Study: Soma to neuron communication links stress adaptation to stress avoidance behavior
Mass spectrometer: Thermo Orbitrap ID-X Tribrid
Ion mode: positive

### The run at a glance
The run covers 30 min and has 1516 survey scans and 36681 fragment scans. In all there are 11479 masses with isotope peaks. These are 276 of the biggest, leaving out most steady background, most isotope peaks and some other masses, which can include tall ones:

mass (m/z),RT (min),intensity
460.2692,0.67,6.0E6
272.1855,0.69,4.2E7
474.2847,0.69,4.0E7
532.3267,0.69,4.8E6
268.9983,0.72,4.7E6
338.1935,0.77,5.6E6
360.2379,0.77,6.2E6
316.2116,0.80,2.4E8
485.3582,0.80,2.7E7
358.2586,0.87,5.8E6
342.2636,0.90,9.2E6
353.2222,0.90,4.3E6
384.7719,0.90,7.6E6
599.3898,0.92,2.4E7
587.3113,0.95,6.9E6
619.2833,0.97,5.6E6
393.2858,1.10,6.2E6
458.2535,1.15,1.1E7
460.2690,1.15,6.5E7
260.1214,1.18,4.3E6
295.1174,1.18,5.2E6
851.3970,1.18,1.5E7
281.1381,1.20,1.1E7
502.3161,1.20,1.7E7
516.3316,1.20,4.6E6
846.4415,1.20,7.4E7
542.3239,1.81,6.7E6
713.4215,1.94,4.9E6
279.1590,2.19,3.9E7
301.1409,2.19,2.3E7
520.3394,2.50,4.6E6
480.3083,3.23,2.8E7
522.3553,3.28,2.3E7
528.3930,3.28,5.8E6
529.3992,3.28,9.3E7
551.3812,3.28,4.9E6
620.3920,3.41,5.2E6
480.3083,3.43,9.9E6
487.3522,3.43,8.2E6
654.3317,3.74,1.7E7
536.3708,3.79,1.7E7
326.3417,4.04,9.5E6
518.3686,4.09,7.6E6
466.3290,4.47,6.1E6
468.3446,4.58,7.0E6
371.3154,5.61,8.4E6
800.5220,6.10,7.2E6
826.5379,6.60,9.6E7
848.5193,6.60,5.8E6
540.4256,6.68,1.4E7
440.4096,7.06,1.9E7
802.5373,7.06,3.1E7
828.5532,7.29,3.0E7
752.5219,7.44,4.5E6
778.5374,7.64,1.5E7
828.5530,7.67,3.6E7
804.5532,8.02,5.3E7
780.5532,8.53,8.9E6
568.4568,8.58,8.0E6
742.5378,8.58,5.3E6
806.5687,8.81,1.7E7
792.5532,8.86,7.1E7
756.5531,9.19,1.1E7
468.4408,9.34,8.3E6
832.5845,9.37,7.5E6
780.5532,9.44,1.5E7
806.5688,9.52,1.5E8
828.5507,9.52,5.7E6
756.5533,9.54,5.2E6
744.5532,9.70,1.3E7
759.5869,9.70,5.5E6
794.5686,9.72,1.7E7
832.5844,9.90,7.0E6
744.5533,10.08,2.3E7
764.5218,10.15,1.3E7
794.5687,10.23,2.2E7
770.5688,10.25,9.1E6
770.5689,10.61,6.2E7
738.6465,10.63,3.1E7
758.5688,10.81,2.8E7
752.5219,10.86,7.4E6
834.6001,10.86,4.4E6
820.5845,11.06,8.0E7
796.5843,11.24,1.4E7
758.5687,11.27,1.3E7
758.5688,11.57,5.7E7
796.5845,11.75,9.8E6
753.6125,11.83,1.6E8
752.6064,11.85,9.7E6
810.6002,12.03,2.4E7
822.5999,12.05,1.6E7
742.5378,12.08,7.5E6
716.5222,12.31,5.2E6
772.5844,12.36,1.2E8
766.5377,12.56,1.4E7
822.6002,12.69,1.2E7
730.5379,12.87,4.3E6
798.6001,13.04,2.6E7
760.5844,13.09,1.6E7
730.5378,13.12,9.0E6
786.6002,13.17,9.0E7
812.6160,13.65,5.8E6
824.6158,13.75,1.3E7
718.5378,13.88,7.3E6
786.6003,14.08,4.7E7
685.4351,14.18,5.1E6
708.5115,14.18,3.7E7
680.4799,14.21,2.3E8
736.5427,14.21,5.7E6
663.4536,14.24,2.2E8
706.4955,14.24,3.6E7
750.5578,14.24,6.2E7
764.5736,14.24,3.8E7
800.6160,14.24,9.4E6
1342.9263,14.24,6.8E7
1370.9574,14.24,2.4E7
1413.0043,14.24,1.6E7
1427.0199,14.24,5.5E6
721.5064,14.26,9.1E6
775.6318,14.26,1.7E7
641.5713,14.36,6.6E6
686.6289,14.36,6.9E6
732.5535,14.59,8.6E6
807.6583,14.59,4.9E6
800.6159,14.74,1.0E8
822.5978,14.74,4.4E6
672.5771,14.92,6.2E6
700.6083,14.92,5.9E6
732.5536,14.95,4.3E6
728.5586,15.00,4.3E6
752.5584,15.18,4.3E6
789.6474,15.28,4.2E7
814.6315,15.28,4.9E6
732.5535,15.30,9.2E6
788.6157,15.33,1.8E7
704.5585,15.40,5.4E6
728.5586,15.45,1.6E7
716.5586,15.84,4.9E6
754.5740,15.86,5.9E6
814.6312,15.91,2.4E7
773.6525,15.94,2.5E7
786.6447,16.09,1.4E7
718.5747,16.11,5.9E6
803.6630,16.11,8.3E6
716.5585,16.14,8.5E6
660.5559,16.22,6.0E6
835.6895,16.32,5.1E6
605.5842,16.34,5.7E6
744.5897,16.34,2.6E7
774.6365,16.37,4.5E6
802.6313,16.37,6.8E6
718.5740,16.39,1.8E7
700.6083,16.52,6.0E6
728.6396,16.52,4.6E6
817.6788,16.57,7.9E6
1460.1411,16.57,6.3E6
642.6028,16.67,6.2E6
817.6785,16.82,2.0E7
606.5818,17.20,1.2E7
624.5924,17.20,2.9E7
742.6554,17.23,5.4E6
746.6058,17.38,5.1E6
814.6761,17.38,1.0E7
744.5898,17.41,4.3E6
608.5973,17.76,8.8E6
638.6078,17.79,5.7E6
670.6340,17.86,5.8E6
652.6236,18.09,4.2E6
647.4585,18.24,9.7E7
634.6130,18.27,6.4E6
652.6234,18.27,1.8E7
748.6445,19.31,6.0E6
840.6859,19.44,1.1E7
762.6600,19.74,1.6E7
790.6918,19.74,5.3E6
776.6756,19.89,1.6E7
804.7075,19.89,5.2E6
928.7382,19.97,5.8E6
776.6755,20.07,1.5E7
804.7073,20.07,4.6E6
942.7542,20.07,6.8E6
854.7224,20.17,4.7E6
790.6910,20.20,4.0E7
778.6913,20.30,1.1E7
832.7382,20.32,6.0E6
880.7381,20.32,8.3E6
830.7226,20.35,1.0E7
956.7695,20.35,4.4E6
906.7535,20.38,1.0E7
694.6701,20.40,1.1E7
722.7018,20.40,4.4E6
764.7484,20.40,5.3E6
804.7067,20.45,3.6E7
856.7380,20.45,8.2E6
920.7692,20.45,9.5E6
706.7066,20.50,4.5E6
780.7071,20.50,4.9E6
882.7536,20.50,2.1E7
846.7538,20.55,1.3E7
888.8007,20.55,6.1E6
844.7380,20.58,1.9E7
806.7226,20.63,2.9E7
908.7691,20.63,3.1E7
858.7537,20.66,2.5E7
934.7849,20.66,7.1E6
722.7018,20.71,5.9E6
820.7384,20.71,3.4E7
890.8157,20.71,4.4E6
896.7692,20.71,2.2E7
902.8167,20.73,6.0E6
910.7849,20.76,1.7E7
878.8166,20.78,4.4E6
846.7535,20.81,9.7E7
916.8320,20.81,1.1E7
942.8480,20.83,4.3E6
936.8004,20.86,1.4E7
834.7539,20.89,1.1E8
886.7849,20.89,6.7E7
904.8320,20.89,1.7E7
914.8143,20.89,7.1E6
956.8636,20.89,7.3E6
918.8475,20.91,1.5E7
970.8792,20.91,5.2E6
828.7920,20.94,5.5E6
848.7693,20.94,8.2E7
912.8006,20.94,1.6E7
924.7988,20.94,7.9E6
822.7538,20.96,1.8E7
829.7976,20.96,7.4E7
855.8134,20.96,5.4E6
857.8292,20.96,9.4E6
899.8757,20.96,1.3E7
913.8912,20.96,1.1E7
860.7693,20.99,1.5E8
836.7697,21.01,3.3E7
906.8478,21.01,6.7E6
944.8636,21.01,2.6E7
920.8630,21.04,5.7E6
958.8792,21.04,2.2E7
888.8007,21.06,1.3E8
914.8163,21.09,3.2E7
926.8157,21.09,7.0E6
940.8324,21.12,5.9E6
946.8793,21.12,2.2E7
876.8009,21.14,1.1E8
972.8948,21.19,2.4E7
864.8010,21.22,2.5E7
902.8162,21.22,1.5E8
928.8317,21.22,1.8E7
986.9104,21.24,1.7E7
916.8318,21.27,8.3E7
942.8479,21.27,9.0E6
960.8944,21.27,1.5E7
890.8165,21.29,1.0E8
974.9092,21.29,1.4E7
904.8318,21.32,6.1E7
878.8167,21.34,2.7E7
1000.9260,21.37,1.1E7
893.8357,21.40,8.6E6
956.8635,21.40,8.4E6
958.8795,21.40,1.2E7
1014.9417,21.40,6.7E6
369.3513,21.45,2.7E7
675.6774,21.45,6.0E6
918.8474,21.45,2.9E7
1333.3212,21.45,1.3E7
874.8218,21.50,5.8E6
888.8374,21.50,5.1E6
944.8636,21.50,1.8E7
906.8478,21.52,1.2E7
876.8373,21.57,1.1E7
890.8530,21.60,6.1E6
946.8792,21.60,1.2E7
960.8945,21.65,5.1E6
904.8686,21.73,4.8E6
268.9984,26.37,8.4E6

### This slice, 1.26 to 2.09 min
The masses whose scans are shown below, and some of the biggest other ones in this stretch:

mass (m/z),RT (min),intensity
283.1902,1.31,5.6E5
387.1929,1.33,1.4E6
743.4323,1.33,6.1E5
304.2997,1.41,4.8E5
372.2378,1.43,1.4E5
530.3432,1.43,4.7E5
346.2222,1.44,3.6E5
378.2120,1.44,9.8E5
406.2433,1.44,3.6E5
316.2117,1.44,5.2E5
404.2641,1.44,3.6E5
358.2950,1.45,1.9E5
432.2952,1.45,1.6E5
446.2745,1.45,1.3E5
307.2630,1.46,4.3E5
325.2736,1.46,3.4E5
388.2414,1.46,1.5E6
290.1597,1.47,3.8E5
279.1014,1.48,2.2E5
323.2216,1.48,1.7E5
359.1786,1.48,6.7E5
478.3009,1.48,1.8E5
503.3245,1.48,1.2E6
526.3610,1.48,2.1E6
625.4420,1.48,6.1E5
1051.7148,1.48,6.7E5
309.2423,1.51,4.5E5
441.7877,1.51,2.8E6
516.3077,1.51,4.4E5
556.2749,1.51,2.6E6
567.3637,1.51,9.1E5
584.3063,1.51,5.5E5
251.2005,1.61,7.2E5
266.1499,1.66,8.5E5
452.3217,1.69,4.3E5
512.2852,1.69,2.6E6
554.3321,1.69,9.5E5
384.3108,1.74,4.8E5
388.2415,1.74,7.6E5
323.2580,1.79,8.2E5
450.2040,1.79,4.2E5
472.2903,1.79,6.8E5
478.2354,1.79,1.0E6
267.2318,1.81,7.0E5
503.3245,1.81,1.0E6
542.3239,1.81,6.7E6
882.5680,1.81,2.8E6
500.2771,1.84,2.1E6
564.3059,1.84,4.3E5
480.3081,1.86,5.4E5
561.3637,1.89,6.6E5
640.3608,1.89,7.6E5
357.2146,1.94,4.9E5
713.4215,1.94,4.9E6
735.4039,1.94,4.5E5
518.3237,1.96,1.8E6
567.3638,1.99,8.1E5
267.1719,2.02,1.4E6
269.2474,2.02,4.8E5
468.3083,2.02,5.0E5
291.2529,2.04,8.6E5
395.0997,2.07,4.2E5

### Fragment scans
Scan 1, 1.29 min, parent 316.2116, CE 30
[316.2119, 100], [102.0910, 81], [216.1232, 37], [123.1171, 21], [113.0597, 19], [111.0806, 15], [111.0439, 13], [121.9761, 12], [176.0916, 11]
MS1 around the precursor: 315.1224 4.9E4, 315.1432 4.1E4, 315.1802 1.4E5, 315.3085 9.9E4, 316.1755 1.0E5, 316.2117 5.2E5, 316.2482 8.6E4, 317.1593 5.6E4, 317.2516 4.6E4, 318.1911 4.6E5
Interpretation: Tentatively COC(=O)CCC(=O)OCCN1C(C)(C)CC(O)CC1(C)C (C16H29NO5, [M+H]+).
Fragment ions:
  102.0910 C5H12NO+
  111.0439 C6H7O2+
  111.0806 C7H11O+
  113.0597 C6H9O2+
  123.1171 C9H15+ (loss of C7H15NO5)
  176.0916 C7H14NO4+ (loss of C9H16O)
  216.1232 C10H18NO4+ (loss of C6H12O)
  316.2119 precursor
Possible structures for C16H29NO5 [M+H]+ (probability):
  63% COC(=O)CCC(=O)OCCN1C(C)(C)CC(O)CC1(C)C
  37% none of these

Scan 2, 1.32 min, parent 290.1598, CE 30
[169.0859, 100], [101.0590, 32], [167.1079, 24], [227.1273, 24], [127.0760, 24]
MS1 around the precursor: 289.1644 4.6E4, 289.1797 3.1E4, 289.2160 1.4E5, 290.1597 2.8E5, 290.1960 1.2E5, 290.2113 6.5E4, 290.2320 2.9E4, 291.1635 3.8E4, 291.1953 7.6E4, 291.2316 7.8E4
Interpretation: Ion C13H24NO6+, likely [M+NH4]+ of C13H20O6; structure open. The spectrum may be mixed.
Fragment ions:
  101.0590 C5H9O2+ (loss of C8H15NO4)
  127.0760 C7H11O2+ (loss of C6H13NO4)
  169.0859 C9H13O3+ (loss of C4H11NO3)
  227.1273 C12H19O4+ (loss of CH5NO2)

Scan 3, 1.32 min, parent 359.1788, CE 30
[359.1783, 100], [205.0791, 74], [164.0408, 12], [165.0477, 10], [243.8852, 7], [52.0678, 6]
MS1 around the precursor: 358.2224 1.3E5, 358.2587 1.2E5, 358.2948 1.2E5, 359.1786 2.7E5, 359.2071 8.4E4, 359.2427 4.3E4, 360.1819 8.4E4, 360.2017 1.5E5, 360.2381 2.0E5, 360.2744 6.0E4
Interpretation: Formula candidates: C20H27N2O2S+ 0.18. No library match.

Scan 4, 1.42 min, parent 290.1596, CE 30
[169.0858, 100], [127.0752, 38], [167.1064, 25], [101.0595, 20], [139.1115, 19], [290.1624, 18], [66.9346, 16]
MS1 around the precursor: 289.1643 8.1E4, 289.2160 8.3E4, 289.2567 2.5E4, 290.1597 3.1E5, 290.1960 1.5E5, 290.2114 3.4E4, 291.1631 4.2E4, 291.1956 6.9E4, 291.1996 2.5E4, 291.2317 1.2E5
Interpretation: Ion C13H24NO6+, likely [M+NH4]+ of C13H20O6; structure open.
Fragment ions:
  101.0595 C5H9O2+ (loss of C8H15NO4)
  127.0752 C7H11O2+ (loss of C6H13NO4)
  139.1115 C9H15O+ (loss of C4H9NO5)
  167.1064 C10H15O2+ (loss of C3H9NO4)
  169.0858 C9H13O3+ (loss of C4H11NO3)
  290.1624 precursor

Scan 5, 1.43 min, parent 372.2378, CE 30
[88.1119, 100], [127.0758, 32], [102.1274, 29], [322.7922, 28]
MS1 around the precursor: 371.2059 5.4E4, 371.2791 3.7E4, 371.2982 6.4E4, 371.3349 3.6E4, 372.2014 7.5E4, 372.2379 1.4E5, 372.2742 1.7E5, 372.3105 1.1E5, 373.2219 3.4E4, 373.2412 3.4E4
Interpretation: Best ion formula, uncertain: C19H34NO6+. The spectrum may be mixed.
Fragment ions:
  88.1119 C5H14N+
  102.1274 C6H16N+
  127.0758 C7H11O2+

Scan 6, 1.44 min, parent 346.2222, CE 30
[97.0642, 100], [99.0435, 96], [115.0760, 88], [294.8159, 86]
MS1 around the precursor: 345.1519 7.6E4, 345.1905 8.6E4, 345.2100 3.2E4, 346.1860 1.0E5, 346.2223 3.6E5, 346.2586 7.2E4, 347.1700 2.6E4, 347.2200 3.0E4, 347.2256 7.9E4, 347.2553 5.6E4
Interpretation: Ion formula C17H32NO6+; adduct and structure open.
Fragment ions:
  97.0642 C6H9O+
  99.0435 C5H7O2+
  115.0760 C6H11O2+

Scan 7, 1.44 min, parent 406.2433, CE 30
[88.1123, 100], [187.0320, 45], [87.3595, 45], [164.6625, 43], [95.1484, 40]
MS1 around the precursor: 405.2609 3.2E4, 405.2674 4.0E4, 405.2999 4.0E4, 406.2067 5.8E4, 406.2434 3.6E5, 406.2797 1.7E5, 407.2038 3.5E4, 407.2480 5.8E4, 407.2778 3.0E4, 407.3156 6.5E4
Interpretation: Best ion formula, uncertain: C19H36NO8+. A better scan would help confirm this.
Fragment ions:
  88.1123 C5H14N+

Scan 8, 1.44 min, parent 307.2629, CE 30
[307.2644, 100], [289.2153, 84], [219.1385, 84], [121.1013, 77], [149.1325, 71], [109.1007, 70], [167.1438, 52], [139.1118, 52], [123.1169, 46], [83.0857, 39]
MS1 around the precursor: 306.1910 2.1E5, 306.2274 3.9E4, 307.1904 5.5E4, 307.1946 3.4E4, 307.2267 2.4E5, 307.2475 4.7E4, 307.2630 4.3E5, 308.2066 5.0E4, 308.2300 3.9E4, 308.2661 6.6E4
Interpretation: Ion formula C20H35O2+; adduct and structure open. A better scan would help confirm this. The spectrum may be mixed.
Fragment ions:
  83.0857 C6H11+
  109.1007 C8H13+ (loss of C12H22O2)
  121.1013 C9H13+ (loss of C11H22O2)
  123.1169 C9H15+ (loss of C11H20O2)
  139.1118 C9H15O+ (loss of C11H20O)
  149.1325 C11H17+ (loss of C9H18O2)
  307.2644 precursor

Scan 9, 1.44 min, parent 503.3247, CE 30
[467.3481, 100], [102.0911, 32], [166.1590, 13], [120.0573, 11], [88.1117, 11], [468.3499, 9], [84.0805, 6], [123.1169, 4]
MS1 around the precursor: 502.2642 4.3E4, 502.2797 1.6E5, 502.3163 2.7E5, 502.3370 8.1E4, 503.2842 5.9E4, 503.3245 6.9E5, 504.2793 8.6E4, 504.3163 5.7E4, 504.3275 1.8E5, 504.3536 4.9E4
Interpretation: Mass differences fit HCl to 467.3481. By mass alone: 166.1590 C11H20N+, 102.0911 C5H12NO+, 88.1117 C5H14N+, 84.0805 C5H10N+. Formula candidates: C26H48ClN2O5+ 0.09. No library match.

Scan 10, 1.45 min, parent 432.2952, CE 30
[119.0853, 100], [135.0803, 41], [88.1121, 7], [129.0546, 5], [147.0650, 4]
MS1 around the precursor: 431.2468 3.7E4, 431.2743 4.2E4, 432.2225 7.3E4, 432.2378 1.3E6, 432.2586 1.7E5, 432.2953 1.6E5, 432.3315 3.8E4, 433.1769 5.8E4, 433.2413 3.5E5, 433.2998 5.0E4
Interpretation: Formula candidates: C22H42NO7+ 0.92. Under C22H42NO7+: assigned ions: 147.0650 C6H11O4+, 135.0803 C9H11O+, 129.0546 C6H9O3+, 119.0853 C9H11+. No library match. The spectrum may be mixed.

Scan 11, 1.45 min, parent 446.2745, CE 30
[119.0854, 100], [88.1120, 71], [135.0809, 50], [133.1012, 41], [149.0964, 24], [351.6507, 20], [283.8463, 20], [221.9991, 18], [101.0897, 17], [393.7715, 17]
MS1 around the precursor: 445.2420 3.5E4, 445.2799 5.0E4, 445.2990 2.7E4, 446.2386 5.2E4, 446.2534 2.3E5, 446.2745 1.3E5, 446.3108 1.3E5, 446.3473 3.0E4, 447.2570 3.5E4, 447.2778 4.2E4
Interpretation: By mass alone: 133.1012 C10H13+, 119.0854 C9H11+, 88.1120 C5H14N+. No formula scored well. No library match. The spectrum may be mixed.

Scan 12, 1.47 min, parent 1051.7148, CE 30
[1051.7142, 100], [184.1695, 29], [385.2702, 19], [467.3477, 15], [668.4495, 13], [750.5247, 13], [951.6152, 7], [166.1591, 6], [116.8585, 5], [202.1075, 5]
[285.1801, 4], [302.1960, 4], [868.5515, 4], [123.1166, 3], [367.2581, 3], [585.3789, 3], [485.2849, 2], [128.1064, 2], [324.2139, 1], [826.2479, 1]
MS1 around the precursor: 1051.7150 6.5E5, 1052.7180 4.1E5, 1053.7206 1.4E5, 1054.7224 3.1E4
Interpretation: By mass alone: 166.1591 C11H20N+, 128.1064 C7H14NO+, 123.1166 C9H15+. No formula scored well. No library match.

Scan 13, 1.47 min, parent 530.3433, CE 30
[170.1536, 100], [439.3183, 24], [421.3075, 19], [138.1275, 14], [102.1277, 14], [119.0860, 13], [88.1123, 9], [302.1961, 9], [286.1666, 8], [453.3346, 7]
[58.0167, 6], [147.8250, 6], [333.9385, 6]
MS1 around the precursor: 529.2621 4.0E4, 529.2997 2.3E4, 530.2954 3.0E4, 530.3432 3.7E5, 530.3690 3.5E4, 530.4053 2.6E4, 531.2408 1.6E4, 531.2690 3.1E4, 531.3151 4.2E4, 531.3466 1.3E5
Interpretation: By mass alone: 170.1536 C10H20NO+, 138.1275 C9H16N+, 102.1277 C6H16N+, 88.1123 C5H14N+. No formula scored well. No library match.

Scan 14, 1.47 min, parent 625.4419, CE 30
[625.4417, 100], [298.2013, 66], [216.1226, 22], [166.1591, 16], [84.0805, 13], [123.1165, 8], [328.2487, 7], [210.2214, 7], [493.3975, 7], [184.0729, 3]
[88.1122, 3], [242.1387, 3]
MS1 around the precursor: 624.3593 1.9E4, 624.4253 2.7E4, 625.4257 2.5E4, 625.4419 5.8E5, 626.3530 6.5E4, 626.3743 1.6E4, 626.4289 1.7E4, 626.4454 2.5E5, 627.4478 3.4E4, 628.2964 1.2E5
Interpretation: Formula candidates: C34H61N2O8+ 0.72. Under C34H61N2O8+: assigned ions: 298.2013 C16H28NO4+, 242.1387 C12H20NO4+, 216.1226 C10H18NO4+, 210.2214 C14H28N+, 166.1591 C11H20N+, 123.1165 C9H15+, 88.1122 C5H14N+, 84.0805 C5H10N+. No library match.

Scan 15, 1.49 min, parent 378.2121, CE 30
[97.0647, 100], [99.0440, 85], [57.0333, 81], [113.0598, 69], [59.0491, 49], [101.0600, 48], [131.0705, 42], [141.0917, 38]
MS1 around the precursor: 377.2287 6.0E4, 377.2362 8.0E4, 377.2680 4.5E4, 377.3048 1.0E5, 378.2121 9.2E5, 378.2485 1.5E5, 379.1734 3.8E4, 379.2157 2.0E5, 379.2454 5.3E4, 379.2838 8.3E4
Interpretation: Ion C17H32NO8+, likely [M+NH4]+ of C17H28O8; structure open.
Fragment ions:
  57.0333 C3H5O+
  59.0491 C3H7O+
  97.0647 C6H9O+
  99.0440 C5H7O2+
  101.0600 C5H9O2+
  113.0598 C6H9O2+
  131.0705 C6H11O3+
  141.0917 C8H13O2+
Possible structures for C17H28O8 [M+NH4]+ (probability):
  28% C(OCC(COCC1CO1)(COCC1CO1)COCC1CO1)C1CO1
  5% CCC(=O)OCC(COC(=O)CC)(COC(=O)CC)COC(=O)CC
  67% none of these

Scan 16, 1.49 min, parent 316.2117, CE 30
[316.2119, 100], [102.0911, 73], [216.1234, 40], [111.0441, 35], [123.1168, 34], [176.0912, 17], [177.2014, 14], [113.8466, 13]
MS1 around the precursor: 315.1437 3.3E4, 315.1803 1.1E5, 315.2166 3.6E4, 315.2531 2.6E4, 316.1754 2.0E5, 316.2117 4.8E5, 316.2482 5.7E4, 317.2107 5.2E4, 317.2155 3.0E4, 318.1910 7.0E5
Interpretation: Tentatively COC(=O)CCC(=O)OCCN1C(C)(C)CC(O)CC1(C)C (C16H29NO5, [M+H]+).
Fragment ions:
  102.0911 C5H12NO+
  111.0441 C6H7O2+
  123.1168 C9H15+ (loss of C7H15NO5)
  176.0912 C7H14NO4+ (loss of C9H16O)
  216.1234 C10H18NO4+ (loss of C6H12O)
  316.2119 precursor
Possible structures for C16H29NO5 [M+H]+ (probability):
  63% COC(=O)CCC(=O)OCCN1C(C)(C)CC(O)CC1(C)C
  37% none of these

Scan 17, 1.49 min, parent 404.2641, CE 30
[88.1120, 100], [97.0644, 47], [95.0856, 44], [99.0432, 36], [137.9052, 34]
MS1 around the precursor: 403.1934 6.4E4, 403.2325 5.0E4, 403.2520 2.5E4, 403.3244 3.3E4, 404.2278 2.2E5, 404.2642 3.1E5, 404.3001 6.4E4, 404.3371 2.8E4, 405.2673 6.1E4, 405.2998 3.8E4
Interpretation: Best ion formula, uncertain: C20H38NO7+. The spectrum may be mixed.
Fragment ions:
  88.1120 C5H14N+
  95.0856 C7H11+
  97.0644 C6H9O+
  99.0432 C5H7O2+

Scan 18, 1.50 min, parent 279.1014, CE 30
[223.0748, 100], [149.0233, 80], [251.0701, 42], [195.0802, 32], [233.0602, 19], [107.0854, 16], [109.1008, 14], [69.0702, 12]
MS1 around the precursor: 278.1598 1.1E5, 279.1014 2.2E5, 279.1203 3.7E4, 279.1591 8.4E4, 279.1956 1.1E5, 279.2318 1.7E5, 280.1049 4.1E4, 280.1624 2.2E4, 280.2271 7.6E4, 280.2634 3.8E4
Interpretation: Ion C18H15O3+, likely [M+H]+ of C18H14O3; structure open. The spectrum may be mixed.
Fragment ions:
  149.0233 C8H5O3+ (loss of C10H10)
  195.0802 C14H11O+ (loss of C4H4O2)
  223.0748 C15H11O2+ (loss of C3H4O)
  233.0602 C16H9O2+ (loss of C2H6O)
  251.0701 C16H11O3+ (loss of C2H4)
Possible structures (probability):
  49% 2-ethoxy-3-phenylnaphthalene-1,4-dione, CCOC1=C(c2ccccc2)C(=O)c2ccccc2C1=O as [M+H]+
  7% 2-ethoxy-6-phenylnaphthalene-1,4-dione, CCOC1=CC(=O)c2cc(-c3ccccc3)ccc2C1=O as [M+H]+
  4% ethyl 2-[3-(2-hydroxyphenyl)prop-2-enoyl]benzoate, CCOC(=O)c1ccccc1C(=O)C=Cc1ccccc1O as [M+H-H2O]+
  3% CCOC1=C(c2ccccc2)C(=O)C(=O)c2ccccc21 as [M+H]+ (in silico)
  37% none of these

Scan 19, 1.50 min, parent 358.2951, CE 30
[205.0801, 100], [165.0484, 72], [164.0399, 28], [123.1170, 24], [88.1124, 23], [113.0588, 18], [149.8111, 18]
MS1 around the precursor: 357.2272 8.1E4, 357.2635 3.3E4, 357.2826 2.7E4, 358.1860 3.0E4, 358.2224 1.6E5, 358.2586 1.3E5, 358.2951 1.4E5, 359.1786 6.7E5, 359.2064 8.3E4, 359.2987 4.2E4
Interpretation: Best ion formula, uncertain: C20H40NO4+. A better scan would help confirm this. Some main peaks are unassigned, so the spectrum may be mixed. The spectrum may be mixed.

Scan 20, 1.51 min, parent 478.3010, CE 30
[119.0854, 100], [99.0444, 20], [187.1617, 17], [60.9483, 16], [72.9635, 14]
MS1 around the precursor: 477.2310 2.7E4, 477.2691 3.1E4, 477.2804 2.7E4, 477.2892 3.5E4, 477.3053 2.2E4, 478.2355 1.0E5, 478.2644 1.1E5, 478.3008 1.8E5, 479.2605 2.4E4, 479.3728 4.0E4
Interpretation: By mass alone: 119.0854 C9H11+. Formula candidates: C23H44NO9+ 0.08. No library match. The spectrum may be mixed.

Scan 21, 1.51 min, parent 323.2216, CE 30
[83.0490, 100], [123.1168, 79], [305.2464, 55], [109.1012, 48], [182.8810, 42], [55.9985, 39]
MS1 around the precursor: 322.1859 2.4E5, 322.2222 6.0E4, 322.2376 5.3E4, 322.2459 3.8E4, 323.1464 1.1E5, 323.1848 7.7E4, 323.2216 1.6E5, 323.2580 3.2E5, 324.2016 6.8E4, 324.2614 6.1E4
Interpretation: Best ion formula, uncertain: C19H31O4+. The spectrum may be mixed.
Fragment ions:
  83.0490 C5H7O+
  109.1012 C8H13+
  123.1168 C9H15+

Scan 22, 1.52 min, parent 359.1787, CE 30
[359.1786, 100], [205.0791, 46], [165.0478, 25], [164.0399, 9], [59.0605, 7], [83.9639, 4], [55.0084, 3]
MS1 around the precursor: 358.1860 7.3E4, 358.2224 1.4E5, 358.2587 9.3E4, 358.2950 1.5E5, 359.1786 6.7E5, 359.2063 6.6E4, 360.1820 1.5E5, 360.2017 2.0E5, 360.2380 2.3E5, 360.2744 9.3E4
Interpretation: Best formula C20H26N2O2S as [M+H]+; not identified further.
Fragment ions:
  59.0605 C2H7N2+
  164.0399 C8H8N2S+•
  165.0478 C8H9N2S+ (loss of C12H18O2)
  205.0791 C11H13N2S+ (loss of C9H14O2)
  359.1786 precursor

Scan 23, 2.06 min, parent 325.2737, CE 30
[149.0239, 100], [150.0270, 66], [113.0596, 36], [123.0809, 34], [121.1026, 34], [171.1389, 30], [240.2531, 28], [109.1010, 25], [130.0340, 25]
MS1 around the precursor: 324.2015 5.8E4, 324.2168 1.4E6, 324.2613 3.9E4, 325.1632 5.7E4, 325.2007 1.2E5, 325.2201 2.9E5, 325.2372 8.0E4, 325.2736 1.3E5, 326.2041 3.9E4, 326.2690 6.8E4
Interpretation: Best ion formula, uncertain: C20H37O3+. A better scan would help confirm this. The spectrum may be mixed.

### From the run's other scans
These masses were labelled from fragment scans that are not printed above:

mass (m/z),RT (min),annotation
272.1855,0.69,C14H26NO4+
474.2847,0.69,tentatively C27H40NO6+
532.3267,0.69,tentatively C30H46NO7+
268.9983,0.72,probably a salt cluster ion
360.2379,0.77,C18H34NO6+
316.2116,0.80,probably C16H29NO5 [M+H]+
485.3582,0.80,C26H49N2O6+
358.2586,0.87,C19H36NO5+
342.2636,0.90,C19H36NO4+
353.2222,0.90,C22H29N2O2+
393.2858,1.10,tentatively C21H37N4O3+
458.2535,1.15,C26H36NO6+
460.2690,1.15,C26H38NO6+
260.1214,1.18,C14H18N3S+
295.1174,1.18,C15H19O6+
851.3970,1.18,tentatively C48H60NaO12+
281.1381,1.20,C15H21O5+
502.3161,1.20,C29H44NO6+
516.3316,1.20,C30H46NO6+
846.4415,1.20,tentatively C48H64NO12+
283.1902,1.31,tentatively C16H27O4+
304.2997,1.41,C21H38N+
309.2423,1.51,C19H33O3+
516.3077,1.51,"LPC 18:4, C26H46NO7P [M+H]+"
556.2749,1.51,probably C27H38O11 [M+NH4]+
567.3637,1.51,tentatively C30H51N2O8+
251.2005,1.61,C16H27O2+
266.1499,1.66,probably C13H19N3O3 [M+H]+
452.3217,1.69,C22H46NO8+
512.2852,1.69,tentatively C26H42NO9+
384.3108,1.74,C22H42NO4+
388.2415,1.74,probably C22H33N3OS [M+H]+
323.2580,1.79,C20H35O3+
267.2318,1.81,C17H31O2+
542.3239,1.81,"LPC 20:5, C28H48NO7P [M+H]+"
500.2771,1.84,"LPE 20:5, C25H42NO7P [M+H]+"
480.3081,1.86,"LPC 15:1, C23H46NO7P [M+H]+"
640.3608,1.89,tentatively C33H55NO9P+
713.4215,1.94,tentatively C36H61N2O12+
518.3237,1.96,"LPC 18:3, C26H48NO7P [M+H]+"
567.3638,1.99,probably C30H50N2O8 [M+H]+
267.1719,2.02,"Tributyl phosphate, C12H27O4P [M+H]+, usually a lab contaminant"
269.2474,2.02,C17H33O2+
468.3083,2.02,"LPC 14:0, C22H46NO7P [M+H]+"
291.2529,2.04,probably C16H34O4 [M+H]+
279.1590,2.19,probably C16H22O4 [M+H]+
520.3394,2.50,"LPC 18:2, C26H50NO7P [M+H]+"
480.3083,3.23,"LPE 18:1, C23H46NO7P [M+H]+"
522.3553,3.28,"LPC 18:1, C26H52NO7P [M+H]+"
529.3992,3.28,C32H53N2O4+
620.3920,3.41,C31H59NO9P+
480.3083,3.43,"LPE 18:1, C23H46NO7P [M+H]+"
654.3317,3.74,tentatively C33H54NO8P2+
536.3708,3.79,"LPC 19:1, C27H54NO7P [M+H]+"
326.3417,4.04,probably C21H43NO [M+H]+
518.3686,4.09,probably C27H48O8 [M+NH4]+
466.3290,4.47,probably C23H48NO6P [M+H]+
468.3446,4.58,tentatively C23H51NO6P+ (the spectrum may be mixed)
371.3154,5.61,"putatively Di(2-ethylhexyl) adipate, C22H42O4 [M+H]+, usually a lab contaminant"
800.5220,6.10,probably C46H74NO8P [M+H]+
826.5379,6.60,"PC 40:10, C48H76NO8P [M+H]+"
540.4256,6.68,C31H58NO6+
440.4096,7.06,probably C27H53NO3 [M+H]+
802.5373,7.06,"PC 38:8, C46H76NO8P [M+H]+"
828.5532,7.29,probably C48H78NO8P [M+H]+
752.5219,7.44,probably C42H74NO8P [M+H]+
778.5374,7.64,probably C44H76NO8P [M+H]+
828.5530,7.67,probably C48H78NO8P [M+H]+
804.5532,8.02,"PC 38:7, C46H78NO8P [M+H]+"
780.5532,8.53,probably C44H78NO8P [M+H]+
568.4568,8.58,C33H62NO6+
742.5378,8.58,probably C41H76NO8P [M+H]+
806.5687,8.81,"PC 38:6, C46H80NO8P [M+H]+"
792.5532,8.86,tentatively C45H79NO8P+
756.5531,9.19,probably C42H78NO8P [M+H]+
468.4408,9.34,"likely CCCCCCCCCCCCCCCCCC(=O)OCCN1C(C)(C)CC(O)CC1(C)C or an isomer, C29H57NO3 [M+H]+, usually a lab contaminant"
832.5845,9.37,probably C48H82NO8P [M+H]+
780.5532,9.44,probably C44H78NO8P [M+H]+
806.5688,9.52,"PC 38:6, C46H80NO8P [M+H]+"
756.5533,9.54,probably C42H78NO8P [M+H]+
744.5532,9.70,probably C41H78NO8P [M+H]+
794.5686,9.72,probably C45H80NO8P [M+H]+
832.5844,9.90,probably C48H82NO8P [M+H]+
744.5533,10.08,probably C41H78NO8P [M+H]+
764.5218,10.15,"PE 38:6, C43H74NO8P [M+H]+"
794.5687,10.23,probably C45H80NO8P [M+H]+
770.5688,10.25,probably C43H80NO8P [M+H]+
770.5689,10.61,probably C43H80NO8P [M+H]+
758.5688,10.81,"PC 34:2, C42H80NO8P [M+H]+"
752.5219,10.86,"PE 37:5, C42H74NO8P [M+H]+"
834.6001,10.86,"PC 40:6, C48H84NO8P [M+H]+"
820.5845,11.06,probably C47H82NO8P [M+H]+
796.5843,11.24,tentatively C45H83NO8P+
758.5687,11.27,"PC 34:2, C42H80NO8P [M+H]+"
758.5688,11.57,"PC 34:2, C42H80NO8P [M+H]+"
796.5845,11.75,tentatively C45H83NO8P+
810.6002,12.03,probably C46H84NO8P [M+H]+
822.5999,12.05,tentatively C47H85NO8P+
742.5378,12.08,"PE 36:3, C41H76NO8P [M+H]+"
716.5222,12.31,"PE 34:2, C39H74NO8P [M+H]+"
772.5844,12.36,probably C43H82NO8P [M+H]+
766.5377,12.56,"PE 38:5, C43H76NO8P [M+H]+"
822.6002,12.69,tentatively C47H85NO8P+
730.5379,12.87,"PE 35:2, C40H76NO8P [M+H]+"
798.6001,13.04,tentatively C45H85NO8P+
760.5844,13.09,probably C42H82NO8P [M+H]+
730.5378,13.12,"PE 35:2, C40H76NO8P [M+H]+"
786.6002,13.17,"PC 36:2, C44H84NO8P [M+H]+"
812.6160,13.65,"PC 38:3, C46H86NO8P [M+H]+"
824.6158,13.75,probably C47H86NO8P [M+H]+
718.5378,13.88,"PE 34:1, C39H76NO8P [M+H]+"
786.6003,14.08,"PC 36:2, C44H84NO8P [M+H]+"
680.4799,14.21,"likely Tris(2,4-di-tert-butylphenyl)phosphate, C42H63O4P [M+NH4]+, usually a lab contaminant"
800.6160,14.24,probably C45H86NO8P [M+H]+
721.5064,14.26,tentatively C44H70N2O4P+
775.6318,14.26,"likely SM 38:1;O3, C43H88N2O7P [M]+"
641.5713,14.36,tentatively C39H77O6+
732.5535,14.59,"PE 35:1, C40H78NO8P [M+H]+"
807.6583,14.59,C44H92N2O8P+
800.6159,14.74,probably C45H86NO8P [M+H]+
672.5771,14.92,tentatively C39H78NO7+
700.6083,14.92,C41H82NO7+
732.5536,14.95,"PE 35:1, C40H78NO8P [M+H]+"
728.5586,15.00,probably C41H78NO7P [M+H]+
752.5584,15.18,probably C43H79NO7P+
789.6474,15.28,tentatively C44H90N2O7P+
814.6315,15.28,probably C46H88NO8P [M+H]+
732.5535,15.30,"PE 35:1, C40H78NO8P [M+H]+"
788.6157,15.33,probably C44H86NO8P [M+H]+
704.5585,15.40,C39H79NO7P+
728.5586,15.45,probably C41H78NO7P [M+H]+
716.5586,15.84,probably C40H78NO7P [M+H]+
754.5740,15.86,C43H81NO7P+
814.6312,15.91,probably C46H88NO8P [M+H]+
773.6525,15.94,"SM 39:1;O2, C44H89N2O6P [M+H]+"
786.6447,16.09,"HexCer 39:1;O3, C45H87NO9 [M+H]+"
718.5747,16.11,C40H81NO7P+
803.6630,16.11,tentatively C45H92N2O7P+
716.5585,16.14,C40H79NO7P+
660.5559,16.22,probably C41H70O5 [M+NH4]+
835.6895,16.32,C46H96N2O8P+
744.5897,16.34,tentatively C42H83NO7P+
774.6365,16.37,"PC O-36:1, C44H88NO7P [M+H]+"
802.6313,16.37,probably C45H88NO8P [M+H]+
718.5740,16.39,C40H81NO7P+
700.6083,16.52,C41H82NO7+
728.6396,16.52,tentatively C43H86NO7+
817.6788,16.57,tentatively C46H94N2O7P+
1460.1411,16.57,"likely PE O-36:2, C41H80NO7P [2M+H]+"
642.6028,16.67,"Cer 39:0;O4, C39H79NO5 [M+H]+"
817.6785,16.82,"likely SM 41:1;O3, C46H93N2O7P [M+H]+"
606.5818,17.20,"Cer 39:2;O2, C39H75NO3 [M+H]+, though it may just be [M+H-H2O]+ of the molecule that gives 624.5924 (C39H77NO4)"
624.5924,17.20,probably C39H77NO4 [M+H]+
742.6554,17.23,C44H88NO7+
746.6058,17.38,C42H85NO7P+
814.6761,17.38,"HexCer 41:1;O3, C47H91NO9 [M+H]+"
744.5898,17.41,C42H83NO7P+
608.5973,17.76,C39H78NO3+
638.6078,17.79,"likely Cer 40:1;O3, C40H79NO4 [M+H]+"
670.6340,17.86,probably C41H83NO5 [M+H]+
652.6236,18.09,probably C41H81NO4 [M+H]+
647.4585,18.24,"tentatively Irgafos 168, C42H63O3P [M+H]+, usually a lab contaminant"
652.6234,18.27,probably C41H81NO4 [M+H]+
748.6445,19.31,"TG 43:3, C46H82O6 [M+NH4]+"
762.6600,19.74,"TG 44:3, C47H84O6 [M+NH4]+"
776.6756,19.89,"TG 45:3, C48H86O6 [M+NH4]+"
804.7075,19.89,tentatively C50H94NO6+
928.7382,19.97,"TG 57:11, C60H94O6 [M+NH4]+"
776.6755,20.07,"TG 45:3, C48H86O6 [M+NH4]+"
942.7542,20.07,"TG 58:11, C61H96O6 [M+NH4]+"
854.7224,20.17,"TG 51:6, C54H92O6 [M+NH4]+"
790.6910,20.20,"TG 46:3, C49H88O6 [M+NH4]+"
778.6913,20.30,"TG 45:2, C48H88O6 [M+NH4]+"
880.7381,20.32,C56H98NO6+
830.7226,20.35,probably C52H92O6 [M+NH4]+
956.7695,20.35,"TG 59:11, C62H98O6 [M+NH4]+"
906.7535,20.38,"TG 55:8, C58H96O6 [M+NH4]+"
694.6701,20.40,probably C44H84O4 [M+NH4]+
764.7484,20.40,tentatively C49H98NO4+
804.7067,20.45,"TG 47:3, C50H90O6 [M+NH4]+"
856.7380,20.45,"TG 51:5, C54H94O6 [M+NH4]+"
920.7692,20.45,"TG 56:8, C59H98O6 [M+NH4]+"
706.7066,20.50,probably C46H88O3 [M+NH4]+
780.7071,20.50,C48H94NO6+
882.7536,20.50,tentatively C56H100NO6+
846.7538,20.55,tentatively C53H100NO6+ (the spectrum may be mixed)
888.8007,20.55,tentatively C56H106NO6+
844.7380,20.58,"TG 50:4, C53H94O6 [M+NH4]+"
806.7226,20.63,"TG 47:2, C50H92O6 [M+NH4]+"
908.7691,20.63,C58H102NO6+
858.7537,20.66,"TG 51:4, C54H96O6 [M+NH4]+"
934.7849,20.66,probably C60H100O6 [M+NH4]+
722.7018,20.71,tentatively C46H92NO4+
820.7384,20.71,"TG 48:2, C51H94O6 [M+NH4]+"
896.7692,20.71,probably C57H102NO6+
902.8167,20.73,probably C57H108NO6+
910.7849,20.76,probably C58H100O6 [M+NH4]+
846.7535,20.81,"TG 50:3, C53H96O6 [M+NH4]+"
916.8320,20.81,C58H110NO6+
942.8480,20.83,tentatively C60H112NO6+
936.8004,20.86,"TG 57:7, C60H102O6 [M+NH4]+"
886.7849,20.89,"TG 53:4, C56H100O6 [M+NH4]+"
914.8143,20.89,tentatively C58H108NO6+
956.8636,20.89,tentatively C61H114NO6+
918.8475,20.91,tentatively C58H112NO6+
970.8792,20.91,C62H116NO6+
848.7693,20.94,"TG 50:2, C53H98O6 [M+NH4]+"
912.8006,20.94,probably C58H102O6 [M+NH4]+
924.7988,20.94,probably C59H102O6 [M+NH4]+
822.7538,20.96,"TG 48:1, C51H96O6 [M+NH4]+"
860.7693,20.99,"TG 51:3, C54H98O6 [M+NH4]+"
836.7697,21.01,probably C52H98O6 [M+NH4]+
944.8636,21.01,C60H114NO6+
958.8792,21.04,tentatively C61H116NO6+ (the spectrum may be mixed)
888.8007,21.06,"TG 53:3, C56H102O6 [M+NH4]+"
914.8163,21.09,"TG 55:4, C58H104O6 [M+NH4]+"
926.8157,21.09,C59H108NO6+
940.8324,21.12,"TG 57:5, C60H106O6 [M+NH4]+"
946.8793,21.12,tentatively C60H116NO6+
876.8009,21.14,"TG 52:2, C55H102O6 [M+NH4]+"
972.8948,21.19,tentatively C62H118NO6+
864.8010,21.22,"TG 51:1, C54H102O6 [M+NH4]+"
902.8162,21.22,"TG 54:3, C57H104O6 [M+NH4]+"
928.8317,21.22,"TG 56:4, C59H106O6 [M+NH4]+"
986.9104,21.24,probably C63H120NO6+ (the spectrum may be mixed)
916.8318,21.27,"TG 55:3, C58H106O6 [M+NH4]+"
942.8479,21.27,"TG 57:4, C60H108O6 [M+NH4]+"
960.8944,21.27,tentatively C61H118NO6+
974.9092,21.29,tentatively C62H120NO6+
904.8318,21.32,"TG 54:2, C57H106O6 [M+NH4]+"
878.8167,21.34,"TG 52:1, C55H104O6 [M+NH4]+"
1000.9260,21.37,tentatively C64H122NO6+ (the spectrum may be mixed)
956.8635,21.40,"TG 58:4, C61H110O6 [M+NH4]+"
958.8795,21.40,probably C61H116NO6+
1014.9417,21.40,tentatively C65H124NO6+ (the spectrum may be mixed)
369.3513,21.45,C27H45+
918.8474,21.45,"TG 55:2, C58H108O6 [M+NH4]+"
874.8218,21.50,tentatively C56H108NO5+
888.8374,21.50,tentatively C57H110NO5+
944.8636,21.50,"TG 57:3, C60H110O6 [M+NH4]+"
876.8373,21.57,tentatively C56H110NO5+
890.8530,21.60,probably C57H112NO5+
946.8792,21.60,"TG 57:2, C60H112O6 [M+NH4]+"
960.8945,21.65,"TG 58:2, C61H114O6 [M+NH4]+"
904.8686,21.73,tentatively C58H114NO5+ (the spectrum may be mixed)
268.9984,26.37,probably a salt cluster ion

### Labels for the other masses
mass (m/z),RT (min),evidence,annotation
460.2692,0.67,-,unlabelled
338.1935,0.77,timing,probably [M+Na]+ of the molecule that gives 316.2116 (C16H29NO5)
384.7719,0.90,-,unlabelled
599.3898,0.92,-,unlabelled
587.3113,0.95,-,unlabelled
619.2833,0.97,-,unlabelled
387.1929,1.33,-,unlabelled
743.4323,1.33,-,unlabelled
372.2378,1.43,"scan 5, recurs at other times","tentatively C19H34NO6+ (the spectrum may be mixed) (perhaps background, or a peak's tail)"
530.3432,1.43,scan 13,unlabelled
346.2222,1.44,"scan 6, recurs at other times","C17H32NO6+ (perhaps background, or a peak's tail)"
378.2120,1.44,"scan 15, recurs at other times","probably C17H28O8 [M+NH4]+ (perhaps background, or a peak's tail)"
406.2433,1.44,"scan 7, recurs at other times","tentatively C19H36NO8+ (perhaps background, or a peak's tail)"
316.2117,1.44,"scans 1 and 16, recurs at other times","tentatively COC(=O)CCC(=O)OCCN1C(C)(C)CC(O)CC1(C)C, C16H29NO5 [M+H]+, usually a lab contaminant (perhaps background, or a peak's tail)"
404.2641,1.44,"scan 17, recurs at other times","tentatively C20H38NO7+ (the spectrum may be mixed) (perhaps background, or a peak's tail)"
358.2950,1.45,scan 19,tentatively C20H40NO4+ (the spectrum may be mixed)
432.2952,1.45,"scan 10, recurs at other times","unlabelled (perhaps background, or a peak's tail)"
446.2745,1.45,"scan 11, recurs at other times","unlabelled (perhaps background, or a peak's tail)"
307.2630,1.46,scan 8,probably C20H35O2+ (the spectrum may be mixed)
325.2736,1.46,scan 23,tentatively C20H37O3+ (the spectrum may be mixed)
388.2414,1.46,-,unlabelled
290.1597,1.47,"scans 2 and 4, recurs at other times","probably C13H20O6 [M+NH4]+ (the spectrum may be mixed) (perhaps background, or a peak's tail)"
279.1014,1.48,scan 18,probably C18H14O3 [M+H]+ (the spectrum may be mixed)
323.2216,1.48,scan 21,tentatively C19H31O4+ (the spectrum may be mixed)
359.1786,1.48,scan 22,probably C20H26N2O2S [M+H]+
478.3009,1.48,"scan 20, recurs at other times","unlabelled (perhaps background, or a peak's tail)"
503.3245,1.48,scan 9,unlabelled
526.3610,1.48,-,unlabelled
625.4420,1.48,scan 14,unlabelled
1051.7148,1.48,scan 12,unlabelled
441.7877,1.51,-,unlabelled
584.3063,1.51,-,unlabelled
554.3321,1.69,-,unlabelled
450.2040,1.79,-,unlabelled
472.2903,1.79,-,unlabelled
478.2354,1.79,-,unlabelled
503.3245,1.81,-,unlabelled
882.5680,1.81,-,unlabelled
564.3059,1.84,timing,probably [M+Na]+ of the molecule that gives 542.3239 (LPC 20:5)
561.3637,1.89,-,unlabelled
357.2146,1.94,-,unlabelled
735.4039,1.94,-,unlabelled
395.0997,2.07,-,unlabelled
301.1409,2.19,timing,probably [M+Na]+ of the molecule that gives 279.1590 (C16H22O4)
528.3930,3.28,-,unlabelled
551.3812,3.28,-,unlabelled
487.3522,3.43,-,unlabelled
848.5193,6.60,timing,probably [M+Na]+ of the molecule that gives 826.5379 (PC 40:10)
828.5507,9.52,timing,probably [M+Na]+ of the molecule that gives 806.5688 (PC 38:6)
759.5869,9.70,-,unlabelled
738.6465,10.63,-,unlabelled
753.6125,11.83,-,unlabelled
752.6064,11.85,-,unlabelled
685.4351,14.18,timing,"probably [M+Na]+ of the molecule that gives 680.4799 (likely Tris(2,4-di-tert-butylphenyl)phosphate), usually a lab contaminant"
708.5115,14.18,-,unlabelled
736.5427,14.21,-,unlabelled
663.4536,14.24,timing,"probably [M+H]+ of the molecule that gives 680.4799 (likely Tris(2,4-di-tert-butylphenyl)phosphate), usually a lab contaminant"
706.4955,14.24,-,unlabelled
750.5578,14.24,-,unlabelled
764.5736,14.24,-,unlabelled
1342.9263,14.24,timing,"probably [2M+NH4]+ of the molecule that gives 680.4799 (likely Tris(2,4-di-tert-butylphenyl)phosphate), usually a lab contaminant"
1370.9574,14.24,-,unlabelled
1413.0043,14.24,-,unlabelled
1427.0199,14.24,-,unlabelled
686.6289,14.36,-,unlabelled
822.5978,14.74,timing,probably [M+Na]+ of the molecule that gives 800.6159 (C45H86NO8P)
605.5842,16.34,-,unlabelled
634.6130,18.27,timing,probably [M+H-H2O]+ of the molecule that gives 652.6234 (C41H81NO4)
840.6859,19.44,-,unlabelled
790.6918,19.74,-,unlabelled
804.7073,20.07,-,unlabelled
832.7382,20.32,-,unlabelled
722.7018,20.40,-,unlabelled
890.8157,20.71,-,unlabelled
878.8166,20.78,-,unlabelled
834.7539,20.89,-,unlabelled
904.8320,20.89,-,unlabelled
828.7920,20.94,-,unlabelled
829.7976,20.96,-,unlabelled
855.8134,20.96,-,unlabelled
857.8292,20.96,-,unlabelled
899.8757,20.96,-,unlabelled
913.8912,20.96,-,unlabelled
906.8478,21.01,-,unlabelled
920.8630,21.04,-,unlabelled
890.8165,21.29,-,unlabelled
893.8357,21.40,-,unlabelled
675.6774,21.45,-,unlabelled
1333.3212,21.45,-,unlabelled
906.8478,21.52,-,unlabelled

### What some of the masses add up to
- At 0.80 min, 2 masses probably come from one molecule, C16H29NO5: 316.2116 [M+H]+ and 338.1935 [M+Na]+.
- At 1.81 min, 2 masses probably come from one molecule, LPC 20:5 (C28H48NO7P): 542.3239 [M+H]+ and 564.3059 [M+Na]+.
- At 2.19 min, 2 masses probably come from one molecule, C16H22O4: 279.1590 [M+H]+ and 301.1409 [M+Na]+.
- At 6.60 min, 2 masses probably come from one molecule, PC 40:10 (C48H76NO8P): 826.5379 [M+H]+ and 848.5193 [M+Na]+.
- At 9.52 min, 2 masses probably come from one molecule, PC 38:6 (C46H80NO8P): 806.5688 [M+H]+ and 828.5507 [M+Na]+.
- At 14.21 min, 4 masses probably come from one molecule, likely Tris(2,4-di-tert-butylphenyl)phosphate (C42H63O4P), usually a lab contaminant: 680.4799 [M+NH4]+, 663.4536 [M+H]+, 685.4351 [M+Na]+ and 1342.9263 [2M+NH4]+.
- At 14.74 min, 2 masses probably come from one molecule, C45H86NO8P: 800.6159 [M+H]+ and 822.5978 [M+Na]+.
- At 18.27 min, 2 masses probably come from one molecule, C41H81NO4: 652.6234 [M+H]+ and 634.6130 [M+H-H2O]+.